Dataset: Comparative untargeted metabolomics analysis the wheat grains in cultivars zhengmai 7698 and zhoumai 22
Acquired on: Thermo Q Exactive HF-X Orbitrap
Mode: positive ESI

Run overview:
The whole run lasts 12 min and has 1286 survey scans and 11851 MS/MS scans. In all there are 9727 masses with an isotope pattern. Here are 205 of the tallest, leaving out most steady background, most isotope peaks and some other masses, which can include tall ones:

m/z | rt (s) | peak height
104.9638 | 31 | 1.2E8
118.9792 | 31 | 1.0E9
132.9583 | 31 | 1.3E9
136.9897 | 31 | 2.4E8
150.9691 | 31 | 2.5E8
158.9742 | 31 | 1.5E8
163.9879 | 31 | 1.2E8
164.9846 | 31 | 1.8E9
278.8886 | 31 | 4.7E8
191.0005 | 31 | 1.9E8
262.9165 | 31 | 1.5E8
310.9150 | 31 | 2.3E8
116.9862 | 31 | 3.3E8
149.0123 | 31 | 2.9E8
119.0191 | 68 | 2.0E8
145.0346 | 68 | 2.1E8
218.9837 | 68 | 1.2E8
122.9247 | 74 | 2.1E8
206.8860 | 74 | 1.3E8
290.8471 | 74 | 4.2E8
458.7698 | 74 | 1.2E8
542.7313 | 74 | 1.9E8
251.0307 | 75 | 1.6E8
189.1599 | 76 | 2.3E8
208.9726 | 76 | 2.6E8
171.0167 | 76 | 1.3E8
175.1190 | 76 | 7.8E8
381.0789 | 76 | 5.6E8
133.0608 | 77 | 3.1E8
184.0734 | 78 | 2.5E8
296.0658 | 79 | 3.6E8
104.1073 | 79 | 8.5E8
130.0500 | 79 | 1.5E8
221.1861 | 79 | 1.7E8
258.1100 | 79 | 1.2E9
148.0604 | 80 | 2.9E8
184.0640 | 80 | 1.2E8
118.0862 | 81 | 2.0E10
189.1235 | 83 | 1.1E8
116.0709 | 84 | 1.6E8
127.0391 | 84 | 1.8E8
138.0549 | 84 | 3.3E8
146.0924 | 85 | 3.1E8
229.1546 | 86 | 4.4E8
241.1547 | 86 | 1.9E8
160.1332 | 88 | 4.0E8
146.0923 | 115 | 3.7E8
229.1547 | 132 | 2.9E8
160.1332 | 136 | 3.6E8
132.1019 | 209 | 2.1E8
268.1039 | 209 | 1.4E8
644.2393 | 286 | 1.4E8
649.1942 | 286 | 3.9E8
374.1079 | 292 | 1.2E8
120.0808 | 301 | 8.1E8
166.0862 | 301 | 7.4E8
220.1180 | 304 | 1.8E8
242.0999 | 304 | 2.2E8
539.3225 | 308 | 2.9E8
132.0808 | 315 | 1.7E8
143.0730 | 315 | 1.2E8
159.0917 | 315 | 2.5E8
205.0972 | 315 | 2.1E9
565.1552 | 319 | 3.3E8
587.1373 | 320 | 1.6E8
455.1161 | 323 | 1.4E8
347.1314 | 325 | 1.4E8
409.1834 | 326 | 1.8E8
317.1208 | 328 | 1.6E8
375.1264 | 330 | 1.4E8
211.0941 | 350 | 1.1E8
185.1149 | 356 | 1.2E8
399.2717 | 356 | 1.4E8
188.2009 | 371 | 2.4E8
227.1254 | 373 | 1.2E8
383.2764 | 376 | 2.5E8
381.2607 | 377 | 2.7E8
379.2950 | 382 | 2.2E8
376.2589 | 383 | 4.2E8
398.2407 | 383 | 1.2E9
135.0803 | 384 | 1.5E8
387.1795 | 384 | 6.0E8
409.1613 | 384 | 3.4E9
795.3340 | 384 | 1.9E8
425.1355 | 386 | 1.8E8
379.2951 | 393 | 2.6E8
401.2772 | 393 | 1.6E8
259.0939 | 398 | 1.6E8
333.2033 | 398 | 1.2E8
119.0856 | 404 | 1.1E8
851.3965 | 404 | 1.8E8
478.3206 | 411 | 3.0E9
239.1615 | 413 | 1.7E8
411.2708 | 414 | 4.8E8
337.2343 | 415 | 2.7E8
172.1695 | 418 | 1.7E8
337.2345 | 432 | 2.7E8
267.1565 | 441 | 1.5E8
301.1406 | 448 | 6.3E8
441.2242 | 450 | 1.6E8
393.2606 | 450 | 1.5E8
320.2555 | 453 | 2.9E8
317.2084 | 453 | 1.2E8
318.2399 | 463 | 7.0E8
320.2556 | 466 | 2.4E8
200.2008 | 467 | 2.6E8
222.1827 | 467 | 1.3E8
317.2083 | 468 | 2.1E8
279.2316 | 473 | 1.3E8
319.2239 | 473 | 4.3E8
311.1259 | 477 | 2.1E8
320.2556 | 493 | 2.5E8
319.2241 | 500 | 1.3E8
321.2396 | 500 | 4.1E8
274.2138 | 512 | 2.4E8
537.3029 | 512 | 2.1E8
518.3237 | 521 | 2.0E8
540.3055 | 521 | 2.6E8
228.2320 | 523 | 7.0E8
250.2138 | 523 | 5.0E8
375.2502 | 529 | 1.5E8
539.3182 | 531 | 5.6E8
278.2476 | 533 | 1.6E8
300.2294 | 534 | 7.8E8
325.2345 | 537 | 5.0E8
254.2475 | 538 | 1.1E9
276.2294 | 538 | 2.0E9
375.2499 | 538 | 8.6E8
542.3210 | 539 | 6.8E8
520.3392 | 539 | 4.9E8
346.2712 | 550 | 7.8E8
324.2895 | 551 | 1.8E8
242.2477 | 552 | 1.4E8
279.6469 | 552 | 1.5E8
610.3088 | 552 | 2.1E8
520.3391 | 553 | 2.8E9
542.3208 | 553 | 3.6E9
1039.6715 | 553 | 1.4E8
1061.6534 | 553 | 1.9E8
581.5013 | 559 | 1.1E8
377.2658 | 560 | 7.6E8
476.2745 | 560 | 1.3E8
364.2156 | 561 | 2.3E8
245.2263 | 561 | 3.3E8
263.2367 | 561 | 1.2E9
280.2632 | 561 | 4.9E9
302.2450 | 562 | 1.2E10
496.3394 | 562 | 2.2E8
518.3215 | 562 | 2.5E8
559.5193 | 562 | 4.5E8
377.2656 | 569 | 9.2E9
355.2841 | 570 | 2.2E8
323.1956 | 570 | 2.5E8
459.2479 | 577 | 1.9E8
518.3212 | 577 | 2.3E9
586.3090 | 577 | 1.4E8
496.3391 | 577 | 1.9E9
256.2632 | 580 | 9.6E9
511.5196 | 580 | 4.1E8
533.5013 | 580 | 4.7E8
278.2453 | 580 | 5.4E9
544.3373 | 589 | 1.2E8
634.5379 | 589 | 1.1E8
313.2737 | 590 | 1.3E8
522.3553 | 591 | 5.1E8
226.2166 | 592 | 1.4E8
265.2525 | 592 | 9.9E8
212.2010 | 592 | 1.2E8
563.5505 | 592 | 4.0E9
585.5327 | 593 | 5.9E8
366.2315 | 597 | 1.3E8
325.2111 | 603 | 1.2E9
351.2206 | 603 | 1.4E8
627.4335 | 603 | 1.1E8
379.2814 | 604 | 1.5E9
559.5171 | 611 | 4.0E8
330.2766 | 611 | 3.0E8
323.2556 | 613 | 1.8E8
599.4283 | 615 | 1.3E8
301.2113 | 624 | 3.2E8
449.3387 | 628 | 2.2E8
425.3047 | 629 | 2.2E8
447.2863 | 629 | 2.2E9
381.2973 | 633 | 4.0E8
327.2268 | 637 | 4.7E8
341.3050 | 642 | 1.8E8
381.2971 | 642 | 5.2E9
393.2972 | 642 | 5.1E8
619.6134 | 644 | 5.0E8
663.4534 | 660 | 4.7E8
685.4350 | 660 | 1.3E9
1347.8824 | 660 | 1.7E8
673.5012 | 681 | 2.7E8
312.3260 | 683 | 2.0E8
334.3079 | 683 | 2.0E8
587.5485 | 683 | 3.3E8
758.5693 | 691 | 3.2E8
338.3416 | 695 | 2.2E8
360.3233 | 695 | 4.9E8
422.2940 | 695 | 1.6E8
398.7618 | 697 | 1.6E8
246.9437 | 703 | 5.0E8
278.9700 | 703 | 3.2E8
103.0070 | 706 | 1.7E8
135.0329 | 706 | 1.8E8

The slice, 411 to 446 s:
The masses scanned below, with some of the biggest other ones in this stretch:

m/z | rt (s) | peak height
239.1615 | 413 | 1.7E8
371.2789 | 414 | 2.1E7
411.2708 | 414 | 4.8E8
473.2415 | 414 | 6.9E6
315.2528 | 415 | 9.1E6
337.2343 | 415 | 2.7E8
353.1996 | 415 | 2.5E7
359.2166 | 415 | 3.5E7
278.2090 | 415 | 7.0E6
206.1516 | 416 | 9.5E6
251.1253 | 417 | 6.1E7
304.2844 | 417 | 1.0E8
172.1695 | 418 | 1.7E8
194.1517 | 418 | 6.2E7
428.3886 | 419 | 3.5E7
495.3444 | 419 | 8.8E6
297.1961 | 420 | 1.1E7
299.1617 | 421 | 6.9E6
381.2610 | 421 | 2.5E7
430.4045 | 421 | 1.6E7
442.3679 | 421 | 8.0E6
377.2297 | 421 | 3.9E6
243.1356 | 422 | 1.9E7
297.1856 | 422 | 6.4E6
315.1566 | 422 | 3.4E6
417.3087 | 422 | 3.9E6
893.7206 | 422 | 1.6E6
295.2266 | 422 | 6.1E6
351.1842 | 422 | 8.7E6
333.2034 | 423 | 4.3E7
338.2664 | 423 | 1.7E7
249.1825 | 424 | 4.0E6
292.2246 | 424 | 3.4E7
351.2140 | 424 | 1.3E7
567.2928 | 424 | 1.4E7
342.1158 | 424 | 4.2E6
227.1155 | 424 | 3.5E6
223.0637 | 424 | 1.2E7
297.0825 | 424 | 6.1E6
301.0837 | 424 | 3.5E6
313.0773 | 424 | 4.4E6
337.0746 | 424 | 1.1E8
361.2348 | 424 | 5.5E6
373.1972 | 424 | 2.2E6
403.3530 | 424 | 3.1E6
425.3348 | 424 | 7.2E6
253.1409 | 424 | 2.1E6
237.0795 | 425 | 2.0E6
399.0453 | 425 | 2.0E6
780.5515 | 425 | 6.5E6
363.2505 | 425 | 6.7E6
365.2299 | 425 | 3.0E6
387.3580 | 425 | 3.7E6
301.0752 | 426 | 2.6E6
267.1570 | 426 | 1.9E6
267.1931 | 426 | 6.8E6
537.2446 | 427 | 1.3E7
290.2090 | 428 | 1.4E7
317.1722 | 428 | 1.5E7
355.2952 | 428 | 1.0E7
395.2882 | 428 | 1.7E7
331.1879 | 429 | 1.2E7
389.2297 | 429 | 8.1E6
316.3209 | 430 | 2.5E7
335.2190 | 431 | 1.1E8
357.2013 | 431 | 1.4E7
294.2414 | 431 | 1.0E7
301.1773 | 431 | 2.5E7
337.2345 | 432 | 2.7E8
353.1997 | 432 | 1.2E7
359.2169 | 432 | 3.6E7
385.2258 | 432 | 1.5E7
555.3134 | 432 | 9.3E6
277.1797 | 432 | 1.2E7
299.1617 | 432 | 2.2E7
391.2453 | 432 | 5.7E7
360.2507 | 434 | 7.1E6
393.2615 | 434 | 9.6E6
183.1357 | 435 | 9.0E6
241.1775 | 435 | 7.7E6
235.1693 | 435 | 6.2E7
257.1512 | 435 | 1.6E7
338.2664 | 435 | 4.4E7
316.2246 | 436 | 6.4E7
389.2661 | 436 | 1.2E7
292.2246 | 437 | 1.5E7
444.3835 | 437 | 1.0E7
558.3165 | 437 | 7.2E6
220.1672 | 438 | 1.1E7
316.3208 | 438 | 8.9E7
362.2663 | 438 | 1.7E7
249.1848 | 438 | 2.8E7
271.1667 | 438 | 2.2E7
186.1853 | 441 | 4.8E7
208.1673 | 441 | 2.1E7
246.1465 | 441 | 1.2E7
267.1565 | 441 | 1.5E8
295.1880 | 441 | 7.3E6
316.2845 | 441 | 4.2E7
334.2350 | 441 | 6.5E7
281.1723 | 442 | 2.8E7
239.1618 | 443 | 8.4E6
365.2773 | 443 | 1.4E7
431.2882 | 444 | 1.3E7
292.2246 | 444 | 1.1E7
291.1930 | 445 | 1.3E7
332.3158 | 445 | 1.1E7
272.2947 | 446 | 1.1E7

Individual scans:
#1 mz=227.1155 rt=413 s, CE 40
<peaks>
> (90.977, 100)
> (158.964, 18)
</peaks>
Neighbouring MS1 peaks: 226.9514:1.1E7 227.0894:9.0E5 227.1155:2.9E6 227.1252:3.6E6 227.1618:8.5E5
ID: Ion formula C12H16N2NaO+; adduct and structure open. Another ion of the same compound would help confirm this. Some main peaks are unassigned, so the spectrum may be mixed. The spectrum may be mixed.

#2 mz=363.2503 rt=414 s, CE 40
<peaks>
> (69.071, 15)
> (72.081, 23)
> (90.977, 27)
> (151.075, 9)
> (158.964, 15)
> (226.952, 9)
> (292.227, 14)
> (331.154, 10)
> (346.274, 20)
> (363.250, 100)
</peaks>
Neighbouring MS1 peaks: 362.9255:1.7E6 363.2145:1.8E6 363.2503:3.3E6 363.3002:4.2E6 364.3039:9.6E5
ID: Ion formula C20H36NaO4+; adduct and structure open. Another ion of the same compound would help confirm this. The spectrum may be mixed.

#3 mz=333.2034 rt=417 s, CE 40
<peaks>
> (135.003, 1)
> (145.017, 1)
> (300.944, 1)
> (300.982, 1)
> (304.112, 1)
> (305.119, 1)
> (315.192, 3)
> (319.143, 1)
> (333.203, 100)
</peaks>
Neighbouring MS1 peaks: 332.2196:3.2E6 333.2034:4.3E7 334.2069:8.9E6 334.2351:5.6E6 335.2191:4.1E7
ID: Best ion formula, uncertain: C18H30NaO4+. This scan alone may not settle the call.

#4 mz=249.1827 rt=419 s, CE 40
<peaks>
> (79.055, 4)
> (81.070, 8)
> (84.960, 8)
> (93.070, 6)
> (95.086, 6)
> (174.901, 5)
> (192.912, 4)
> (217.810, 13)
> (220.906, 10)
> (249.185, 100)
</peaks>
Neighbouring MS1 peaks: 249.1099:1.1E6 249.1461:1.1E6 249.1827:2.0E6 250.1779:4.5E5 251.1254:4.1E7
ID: Small ions: 95.086 C7H11+, 81.070 C6H9+. The spectrum may be mixed.

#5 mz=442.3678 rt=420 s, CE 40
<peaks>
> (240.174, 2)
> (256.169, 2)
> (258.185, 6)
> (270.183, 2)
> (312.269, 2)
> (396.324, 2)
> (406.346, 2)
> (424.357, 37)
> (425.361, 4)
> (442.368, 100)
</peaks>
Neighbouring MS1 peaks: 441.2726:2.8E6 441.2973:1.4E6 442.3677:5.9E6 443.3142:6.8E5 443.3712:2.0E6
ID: Ion formula C29H48NO2+; adduct and structure open.
Peak assignments:
- 442.368: precursor
- 424.357: C29H46NO+ (H2O lost)
- 312.269: C22H34N+
- 258.185: C17H24NO+
- 256.169: C17H22NO+
- 240.174: C17H22N+

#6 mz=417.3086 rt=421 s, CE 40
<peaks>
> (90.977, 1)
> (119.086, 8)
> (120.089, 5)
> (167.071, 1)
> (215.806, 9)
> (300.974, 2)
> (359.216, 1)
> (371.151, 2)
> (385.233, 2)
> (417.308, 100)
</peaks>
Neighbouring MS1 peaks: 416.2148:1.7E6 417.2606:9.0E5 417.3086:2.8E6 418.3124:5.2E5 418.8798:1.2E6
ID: Small ions: 119.086 C9H11+.

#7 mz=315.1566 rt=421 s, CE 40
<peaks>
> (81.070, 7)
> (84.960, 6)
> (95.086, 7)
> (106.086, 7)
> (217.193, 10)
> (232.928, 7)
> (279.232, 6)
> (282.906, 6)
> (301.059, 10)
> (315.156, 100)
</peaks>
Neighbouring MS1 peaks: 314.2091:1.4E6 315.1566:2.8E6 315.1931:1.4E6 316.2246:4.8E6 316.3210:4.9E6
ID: Ion formula C17H24NaO4+; adduct and structure open. Another ion of the same compound would help confirm this. The spectrum may be mixed.

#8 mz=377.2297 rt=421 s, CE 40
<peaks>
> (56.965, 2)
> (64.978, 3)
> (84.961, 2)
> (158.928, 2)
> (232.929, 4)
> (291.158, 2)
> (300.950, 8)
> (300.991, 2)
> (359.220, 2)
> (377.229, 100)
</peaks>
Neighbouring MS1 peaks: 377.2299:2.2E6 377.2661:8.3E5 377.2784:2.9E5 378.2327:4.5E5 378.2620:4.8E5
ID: Best ion formula, uncertain: C20H34NaO5+.

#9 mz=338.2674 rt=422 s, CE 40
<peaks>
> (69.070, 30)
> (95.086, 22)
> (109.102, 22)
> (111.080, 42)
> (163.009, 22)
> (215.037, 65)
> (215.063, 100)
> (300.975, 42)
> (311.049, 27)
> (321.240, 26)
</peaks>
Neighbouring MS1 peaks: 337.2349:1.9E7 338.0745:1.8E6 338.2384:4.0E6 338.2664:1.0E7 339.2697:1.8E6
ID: Best ion formula, uncertain: C20H36NO3+. This scan alone may not settle the call. Some main peaks are unassigned, so the spectrum may be mixed.

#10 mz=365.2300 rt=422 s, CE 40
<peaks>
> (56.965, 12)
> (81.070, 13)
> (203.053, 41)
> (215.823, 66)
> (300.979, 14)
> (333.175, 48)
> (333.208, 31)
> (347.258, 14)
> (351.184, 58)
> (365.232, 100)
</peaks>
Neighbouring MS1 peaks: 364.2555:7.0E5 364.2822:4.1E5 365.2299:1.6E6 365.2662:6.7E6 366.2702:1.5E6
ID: Small ions: 81.070 C6H9+. The spectrum may be mixed.

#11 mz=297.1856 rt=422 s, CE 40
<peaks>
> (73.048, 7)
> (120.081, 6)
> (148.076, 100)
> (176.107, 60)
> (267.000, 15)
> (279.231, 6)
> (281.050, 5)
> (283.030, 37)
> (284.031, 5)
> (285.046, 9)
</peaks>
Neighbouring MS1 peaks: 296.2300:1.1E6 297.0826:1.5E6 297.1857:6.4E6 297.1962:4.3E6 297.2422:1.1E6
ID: Likely magnesium adduct ion: MgC14H29N2OS+. This scan alone may not settle the call. The spectrum may be mixed.

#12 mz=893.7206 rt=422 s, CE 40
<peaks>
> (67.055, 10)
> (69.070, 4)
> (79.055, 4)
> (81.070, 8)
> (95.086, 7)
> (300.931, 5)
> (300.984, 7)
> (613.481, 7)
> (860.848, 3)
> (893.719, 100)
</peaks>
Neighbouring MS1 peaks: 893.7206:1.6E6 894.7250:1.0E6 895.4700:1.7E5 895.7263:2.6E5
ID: Best ion formula, uncertain: C55H98NaO7+.
Peak assignments:
- 893.719: precursor
- 613.481: C37H66NaO5+
- 95.086: C7H11+
- 81.070: C6H9+
- 79.055: C6H7+
- 69.070: C5H9+
- 67.055: C5H7+

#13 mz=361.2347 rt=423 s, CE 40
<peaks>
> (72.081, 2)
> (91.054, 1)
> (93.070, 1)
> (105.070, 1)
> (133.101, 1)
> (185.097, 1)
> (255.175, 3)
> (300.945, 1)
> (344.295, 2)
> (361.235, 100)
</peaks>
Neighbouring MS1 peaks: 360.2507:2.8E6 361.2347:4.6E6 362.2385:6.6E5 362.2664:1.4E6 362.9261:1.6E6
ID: Small ions: 133.101 C10H13+, 105.070 C8H9+, 93.070 C7H9+, 91.054 C7H7+, 72.081 C4H10N+.

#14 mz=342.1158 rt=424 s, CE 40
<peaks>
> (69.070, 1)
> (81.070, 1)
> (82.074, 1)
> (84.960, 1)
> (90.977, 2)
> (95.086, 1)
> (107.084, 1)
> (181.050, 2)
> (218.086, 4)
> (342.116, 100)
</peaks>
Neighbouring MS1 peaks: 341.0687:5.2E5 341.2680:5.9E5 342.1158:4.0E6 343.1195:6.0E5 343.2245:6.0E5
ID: Small ions: 95.086 C7H11+, 81.070 C6H9+, 69.070 C5H9+.

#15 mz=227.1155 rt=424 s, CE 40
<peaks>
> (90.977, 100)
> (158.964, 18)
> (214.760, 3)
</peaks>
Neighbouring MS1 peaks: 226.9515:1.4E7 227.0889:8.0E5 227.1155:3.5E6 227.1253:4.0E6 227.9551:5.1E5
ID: Ion formula C12H16N2NaO+; adduct and structure open. Another ion of the same compound would help confirm this. Some main peaks are unassigned, so the spectrum may be mixed. The spectrum may be mixed.

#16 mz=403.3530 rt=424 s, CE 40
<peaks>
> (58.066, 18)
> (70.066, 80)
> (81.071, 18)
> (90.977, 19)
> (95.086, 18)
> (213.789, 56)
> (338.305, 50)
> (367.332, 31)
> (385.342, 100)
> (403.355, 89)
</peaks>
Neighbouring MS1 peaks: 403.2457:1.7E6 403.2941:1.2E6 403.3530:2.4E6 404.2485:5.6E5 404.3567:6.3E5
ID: Neutral losses: 2 H2O to 367.332. Small ions: 95.086 C7H11+, 81.071 C6H9+, 70.066 C4H8N+, 58.066 C3H8N+. The spectrum may be mixed.

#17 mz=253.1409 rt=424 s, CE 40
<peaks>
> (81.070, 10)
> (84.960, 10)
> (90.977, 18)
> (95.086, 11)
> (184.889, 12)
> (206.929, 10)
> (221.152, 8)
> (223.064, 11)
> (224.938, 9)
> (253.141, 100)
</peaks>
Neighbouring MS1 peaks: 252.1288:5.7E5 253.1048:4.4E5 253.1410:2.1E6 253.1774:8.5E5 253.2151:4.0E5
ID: Best ion formula, uncertain: C12H22NaO4+. This spectrum alone may not be enough to confirm it. The spectrum may be mixed.

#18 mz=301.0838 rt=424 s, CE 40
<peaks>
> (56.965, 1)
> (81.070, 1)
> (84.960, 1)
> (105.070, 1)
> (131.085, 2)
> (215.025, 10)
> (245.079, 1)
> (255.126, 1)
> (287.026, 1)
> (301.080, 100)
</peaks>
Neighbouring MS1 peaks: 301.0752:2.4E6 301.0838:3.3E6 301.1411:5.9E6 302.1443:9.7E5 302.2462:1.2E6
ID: Small ions: 105.070 C8H9+, 81.070 C6H9+. The spectrum may be mixed.

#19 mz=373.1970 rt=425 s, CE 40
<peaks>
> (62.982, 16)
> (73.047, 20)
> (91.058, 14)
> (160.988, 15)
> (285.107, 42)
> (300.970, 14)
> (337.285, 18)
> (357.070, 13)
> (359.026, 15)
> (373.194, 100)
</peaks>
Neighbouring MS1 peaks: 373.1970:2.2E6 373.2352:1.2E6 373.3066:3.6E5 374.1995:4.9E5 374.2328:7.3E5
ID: Not annotated.

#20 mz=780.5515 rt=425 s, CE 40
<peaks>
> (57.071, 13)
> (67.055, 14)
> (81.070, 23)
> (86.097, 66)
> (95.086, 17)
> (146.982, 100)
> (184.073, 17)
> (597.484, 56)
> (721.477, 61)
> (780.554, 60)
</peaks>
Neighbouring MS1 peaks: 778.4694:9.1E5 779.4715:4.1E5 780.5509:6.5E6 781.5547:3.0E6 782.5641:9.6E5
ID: Ion C42H80NNaO8P+, likely [M+Na]+ of C42H80NO8P; structure open.
Peak assignments:
- 780.554: precursor
- 146.982: C2H5NaO4P+
- 95.086: C7H11+
- 86.097: C5H12N+
- 81.070: C6H9+
- 67.055: C5H7+
- 57.071: C4H9+

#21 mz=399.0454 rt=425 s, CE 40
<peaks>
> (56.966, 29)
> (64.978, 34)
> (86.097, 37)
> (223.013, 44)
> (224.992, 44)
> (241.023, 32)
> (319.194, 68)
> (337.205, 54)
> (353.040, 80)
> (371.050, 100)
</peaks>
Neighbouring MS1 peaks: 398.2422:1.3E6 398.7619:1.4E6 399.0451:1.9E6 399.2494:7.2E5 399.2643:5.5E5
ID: Neutral losses: CH2O2 to 353.040. Small ions: 86.097 C5H12N+. The spectrum may be mixed.

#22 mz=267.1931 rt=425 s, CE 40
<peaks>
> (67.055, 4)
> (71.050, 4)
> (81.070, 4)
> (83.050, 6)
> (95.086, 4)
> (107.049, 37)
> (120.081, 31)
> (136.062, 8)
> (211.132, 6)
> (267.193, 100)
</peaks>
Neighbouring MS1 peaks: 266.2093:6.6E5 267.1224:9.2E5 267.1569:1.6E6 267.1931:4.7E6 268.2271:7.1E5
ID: Formula candidates: C12H23N6O+, score 0.11. Neutral losses: C4H8 to 211.132. Small ions: 136.062 C5H6N5+, 71.050 C4H7O+, 67.055 C5H7+.

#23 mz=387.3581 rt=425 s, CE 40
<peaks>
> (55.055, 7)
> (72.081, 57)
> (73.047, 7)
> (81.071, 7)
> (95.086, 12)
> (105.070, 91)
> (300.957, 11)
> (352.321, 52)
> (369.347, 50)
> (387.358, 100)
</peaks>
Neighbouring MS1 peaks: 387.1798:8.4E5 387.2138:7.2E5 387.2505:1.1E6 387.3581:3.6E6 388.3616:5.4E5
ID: Ion C22H47N2O3+, likely [M+H]+ of C22H46N2O3; structure open.
Peak assignments:
- 387.358: precursor
- 369.347: C22H45N2O2+ (H2O lost)
- 352.321: C22H42NO2+ (H2O + NH3 lost)
- 105.070: C8H9+
- 95.086: C7H11+
- 81.071: C6H9+
- 72.081: C4H10N+
- 55.055: C4H7+

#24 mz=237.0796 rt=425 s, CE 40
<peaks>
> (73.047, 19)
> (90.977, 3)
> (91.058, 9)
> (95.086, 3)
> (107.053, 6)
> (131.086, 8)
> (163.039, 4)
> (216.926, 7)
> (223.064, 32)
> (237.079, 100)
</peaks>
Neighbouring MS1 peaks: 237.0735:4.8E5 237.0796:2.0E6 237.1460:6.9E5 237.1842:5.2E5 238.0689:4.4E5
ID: Reads as siloxane background ion. The spectrum may be mixed.

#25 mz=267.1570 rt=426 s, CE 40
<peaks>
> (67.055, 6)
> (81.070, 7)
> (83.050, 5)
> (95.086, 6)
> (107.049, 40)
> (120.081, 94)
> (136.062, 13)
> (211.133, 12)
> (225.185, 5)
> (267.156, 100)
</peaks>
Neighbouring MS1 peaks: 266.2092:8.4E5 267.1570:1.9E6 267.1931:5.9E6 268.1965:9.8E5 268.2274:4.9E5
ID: Formula candidates: C11H19N6O2+, score 0.20. Small ions: 136.062 C5H6N5+, 120.081 C8H10N+, 95.086 C7H11+, 83.050 C5H7O+, 81.070 C6H9+, 67.055 C5H7+. The spectrum may be mixed.

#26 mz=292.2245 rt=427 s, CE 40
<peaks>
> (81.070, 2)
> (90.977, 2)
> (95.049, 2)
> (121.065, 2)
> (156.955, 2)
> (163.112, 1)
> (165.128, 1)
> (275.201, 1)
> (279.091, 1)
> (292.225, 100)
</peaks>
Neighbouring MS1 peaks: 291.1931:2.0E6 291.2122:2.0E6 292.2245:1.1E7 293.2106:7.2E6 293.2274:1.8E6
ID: Ion formula C16H31NNaO2+; adduct and structure open. Another ion of the same compound would help confirm this.
Peak assignments:
- 292.225: precursor
- 165.128: C11H17O+
- 121.065: C8H9O+
- 95.049: C6H7O+
- 81.070: C6H9+

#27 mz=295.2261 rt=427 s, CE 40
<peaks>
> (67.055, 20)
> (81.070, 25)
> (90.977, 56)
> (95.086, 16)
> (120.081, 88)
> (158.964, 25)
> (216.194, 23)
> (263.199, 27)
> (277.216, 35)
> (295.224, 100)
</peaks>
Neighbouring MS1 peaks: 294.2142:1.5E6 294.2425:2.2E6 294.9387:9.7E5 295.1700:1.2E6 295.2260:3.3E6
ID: Neutral losses: H2O to 277.216. Small ions: 95.086 C7H11+, 81.070 C6H9+, 67.055 C5H7+. The spectrum may be mixed.

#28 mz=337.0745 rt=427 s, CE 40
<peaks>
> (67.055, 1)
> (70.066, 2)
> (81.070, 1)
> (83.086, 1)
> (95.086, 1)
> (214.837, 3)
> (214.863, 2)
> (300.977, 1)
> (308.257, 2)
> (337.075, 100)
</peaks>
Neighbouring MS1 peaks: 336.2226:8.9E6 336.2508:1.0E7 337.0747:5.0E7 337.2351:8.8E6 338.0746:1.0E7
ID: Small ions: 95.086 C7H11+, 83.086 C6H11+, 81.070 C6H9+, 70.066 C4H8N+, 67.055 C5H7+.

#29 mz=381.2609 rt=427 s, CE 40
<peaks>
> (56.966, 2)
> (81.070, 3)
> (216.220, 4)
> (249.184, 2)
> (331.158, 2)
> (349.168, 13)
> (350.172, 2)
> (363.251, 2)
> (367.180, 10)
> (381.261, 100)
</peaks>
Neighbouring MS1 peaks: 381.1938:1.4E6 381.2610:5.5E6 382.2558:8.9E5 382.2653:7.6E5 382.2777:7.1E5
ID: Ion formula C20H38NaO5+; adduct and structure open. This scan alone may not settle the call.

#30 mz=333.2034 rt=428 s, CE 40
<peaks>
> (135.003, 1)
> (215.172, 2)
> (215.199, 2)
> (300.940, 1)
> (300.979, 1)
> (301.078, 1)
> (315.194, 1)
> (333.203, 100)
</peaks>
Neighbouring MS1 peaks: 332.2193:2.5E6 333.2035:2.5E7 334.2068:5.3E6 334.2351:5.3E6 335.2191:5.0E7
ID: Best ion formula, uncertain: C18H30NaO4+. This scan alone may not settle the call.

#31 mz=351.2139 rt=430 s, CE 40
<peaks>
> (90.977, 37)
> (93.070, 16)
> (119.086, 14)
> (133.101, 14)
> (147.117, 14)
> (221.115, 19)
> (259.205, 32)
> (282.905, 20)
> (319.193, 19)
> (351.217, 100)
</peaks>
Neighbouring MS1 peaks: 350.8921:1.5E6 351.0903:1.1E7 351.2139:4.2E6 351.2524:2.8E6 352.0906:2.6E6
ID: Best ion formula, uncertain: C18H32NaO5+. The spectrum may be mixed.
Peak assignments:
- 351.217: precursor
- 259.205: C18H27O+
- 221.115: C11H18NaO3+
- 147.117: C11H15+
- 133.101: C10H13+
- 119.086: C9H11+
- 93.070: C7H9+

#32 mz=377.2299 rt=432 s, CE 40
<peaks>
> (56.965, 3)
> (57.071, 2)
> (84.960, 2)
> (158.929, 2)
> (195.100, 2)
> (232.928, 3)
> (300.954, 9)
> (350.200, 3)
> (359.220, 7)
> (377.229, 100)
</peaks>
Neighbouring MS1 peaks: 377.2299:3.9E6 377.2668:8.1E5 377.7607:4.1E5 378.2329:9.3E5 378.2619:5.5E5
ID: Best ion formula, uncertain: C20H34NaO5+. This scan alone may not settle the call.

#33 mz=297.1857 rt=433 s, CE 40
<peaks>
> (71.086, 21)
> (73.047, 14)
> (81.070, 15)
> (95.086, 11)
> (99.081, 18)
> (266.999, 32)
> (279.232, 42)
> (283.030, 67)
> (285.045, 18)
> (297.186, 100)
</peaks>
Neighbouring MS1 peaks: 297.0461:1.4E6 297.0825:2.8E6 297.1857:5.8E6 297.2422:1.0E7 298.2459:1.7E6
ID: Likely magnesium adduct ion: MgC14H29N2OS+. This scan alone may not settle the call. The spectrum may be mixed.

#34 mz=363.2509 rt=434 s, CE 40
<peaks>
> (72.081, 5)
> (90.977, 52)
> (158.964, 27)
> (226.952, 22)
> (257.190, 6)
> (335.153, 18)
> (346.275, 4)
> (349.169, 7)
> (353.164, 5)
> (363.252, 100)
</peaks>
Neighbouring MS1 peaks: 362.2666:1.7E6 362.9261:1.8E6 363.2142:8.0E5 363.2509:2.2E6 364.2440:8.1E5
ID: Small ions: 72.081 C4H10N+. The spectrum may be mixed.

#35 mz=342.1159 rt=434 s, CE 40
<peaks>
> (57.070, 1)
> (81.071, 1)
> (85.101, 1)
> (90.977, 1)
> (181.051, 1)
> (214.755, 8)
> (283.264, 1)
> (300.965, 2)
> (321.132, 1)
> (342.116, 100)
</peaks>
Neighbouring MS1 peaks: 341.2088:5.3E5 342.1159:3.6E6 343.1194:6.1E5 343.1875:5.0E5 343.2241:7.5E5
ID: Small ions: 85.101 C6H13+, 81.071 C6H9+, 57.070 C4H9+.

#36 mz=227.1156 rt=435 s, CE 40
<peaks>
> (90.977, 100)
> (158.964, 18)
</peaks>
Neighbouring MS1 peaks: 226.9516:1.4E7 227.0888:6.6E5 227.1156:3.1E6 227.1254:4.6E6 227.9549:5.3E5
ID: Ion formula C12H16N2NaO+; adduct and structure open. Another ion of the same compound would help confirm this. Some main peaks are unassigned, so the spectrum may be mixed. The spectrum may be mixed.

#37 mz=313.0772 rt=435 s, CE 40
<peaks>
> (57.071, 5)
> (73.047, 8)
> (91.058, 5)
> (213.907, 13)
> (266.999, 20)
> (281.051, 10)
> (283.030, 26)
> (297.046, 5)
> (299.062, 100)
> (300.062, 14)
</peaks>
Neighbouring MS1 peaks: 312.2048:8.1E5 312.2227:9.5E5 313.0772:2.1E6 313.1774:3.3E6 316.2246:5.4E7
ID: Small ions: 57.071 C4H9+. The spectrum may be mixed.

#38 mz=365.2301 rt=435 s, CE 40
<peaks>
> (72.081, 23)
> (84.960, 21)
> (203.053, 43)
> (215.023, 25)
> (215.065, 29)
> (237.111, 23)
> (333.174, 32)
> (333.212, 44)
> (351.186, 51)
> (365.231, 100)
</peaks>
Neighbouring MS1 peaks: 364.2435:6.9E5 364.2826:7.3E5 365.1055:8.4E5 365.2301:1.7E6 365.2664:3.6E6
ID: Ion formula C19H34NaO5+; adduct and structure open. Another ion of the same compound would help confirm this. The spectrum may be mixed.

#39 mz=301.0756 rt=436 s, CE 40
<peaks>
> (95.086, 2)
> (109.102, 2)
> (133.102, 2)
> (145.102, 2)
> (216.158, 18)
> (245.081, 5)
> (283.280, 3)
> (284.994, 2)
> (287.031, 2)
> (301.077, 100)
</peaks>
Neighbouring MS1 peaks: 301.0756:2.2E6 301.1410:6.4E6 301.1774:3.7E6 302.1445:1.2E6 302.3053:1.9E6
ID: Small ions: 133.102 C10H13+, 109.102 C8H13+, 95.086 C7H11+. The spectrum may be mixed.

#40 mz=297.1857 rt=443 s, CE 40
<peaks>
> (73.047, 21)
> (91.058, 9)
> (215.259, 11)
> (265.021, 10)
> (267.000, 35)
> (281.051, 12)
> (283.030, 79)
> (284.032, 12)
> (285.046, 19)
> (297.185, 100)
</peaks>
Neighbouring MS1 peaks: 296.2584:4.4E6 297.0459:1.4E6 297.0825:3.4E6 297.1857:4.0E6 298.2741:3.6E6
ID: No confident match or formula. The spectrum may be mixed.

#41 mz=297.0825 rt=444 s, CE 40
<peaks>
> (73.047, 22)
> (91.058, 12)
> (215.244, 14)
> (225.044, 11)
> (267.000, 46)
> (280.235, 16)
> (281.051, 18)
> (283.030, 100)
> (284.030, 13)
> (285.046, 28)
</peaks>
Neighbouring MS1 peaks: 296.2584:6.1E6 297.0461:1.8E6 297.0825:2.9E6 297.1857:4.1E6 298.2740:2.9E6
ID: Reads as metal adduct ion. This scan alone may not settle the call. The spectrum may be mixed.

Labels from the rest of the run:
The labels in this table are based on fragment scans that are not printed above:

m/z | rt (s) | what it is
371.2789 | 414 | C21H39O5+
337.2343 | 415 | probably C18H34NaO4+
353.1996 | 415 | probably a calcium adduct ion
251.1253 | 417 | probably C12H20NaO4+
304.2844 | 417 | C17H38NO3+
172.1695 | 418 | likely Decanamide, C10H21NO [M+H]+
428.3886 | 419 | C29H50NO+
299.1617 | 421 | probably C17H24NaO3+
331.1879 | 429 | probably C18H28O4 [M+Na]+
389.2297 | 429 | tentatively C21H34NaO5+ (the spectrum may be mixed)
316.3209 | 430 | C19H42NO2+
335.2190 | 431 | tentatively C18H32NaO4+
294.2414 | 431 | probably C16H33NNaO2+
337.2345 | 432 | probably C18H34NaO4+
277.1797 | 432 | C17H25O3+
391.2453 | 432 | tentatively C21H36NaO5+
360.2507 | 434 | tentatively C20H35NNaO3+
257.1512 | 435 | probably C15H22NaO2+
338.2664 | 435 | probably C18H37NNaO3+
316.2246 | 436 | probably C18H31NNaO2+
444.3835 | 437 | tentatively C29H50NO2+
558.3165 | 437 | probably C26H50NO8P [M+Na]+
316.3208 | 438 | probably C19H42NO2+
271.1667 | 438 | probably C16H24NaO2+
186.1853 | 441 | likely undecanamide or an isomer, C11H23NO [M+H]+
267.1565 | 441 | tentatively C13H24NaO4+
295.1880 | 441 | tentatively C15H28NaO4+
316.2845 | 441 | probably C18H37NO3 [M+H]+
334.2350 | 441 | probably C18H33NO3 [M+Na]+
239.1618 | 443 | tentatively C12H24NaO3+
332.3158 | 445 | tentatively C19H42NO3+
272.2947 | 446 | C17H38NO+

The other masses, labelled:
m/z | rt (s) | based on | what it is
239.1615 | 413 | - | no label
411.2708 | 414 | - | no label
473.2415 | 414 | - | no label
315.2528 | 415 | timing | probably [M+H]+ of the molecule that gives 337.2343 (C18H34O4)
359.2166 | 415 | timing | probably [M+2Na-H]+ of the molecule that gives 337.2343 (C18H34O4)
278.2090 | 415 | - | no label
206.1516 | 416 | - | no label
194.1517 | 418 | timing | probably [M+Na]+ of the molecule that gives 172.1695 (likely Decanamide)
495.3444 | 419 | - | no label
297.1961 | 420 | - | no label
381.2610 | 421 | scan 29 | probably C20H38NaO5+
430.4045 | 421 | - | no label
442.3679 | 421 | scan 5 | C29H48NO2+
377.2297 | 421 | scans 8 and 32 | tentatively C20H34NaO5+
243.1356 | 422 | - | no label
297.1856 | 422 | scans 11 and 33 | probably a magnesium adduct ion
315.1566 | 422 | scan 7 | probably C17H24NaO4+ (the spectrum may be mixed)
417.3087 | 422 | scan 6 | no label
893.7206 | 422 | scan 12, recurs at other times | tentatively C55H98NaO7+ (perhaps background, or a peak's tail)
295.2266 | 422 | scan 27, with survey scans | probably an isotope peak of 292.2246
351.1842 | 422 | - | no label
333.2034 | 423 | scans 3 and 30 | tentatively C18H30NaO4+
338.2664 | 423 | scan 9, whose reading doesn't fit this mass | no label
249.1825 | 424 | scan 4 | no label
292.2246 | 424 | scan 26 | probably C16H31NNaO2+
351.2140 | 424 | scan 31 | tentatively C18H32NaO5+ (the spectrum may be mixed)
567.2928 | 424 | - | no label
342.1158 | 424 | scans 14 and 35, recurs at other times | no label (perhaps background, or a peak's tail)
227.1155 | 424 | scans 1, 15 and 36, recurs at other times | probably C12H16N2NaO+ (the spectrum may be mixed) (perhaps background, or a peak's tail)
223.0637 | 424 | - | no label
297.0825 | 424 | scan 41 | probably a metal adduct ion
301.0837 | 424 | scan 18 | no label
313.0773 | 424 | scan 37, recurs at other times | no label (perhaps background, or a peak's tail)
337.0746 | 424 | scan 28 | no label
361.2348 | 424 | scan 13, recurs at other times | no label (perhaps background, or a peak's tail)
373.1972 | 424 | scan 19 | no label
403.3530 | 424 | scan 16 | no label
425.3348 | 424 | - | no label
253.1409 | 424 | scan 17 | tentatively C12H22NaO4+ (the spectrum may be mixed)
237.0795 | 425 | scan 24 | probably a siloxane background ion
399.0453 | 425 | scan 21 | no label
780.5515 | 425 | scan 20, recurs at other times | probably C42H80NO8P [M+Na]+ (perhaps background, or a peak's tail)
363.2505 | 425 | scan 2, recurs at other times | probably C20H36NaO4+ (the spectrum may be mixed) (perhaps background, or a peak's tail)
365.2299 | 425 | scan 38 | probably C19H34NaO5+ (the spectrum may be mixed)
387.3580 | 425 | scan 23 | probably C22H46N2O3 [M+H]+
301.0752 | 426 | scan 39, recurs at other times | no label (perhaps background, or a peak's tail)
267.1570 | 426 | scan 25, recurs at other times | no label (perhaps background, or a peak's tail)
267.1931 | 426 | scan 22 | no label
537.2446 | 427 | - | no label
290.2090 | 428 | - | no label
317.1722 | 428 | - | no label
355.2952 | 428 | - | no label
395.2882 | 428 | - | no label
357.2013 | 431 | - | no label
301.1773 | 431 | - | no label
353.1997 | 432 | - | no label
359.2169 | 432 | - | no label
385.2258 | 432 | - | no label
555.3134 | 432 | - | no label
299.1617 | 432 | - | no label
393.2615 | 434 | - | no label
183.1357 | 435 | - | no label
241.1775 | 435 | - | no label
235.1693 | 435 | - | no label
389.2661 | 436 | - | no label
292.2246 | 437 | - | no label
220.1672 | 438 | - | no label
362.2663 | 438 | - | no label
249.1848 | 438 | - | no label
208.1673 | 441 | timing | probably [M+Na]+ of the molecule that gives 186.1853 (likely undecanamide or an isomer)
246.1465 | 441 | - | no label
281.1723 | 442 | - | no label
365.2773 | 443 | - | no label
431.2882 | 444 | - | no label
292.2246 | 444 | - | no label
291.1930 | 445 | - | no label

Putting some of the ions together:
- At 415 s, 3 masses probably come from one molecule, C18H34O4: 337.2343 [M+Na]+, 315.2528 [M+H]+ and 359.2166 [M+2Na-H]+.
- At 418 s, 2 masses probably come from one molecule, likely Decanamide (C10H21NO): 172.1695 [M+H]+ and 194.1517 [M+Na]+.
- At 441 s, 2 masses probably come from one molecule, likely undecanamide or an isomer (C11H23NO): 186.1853 [M+H]+ and 208.1673 [M+Na]+.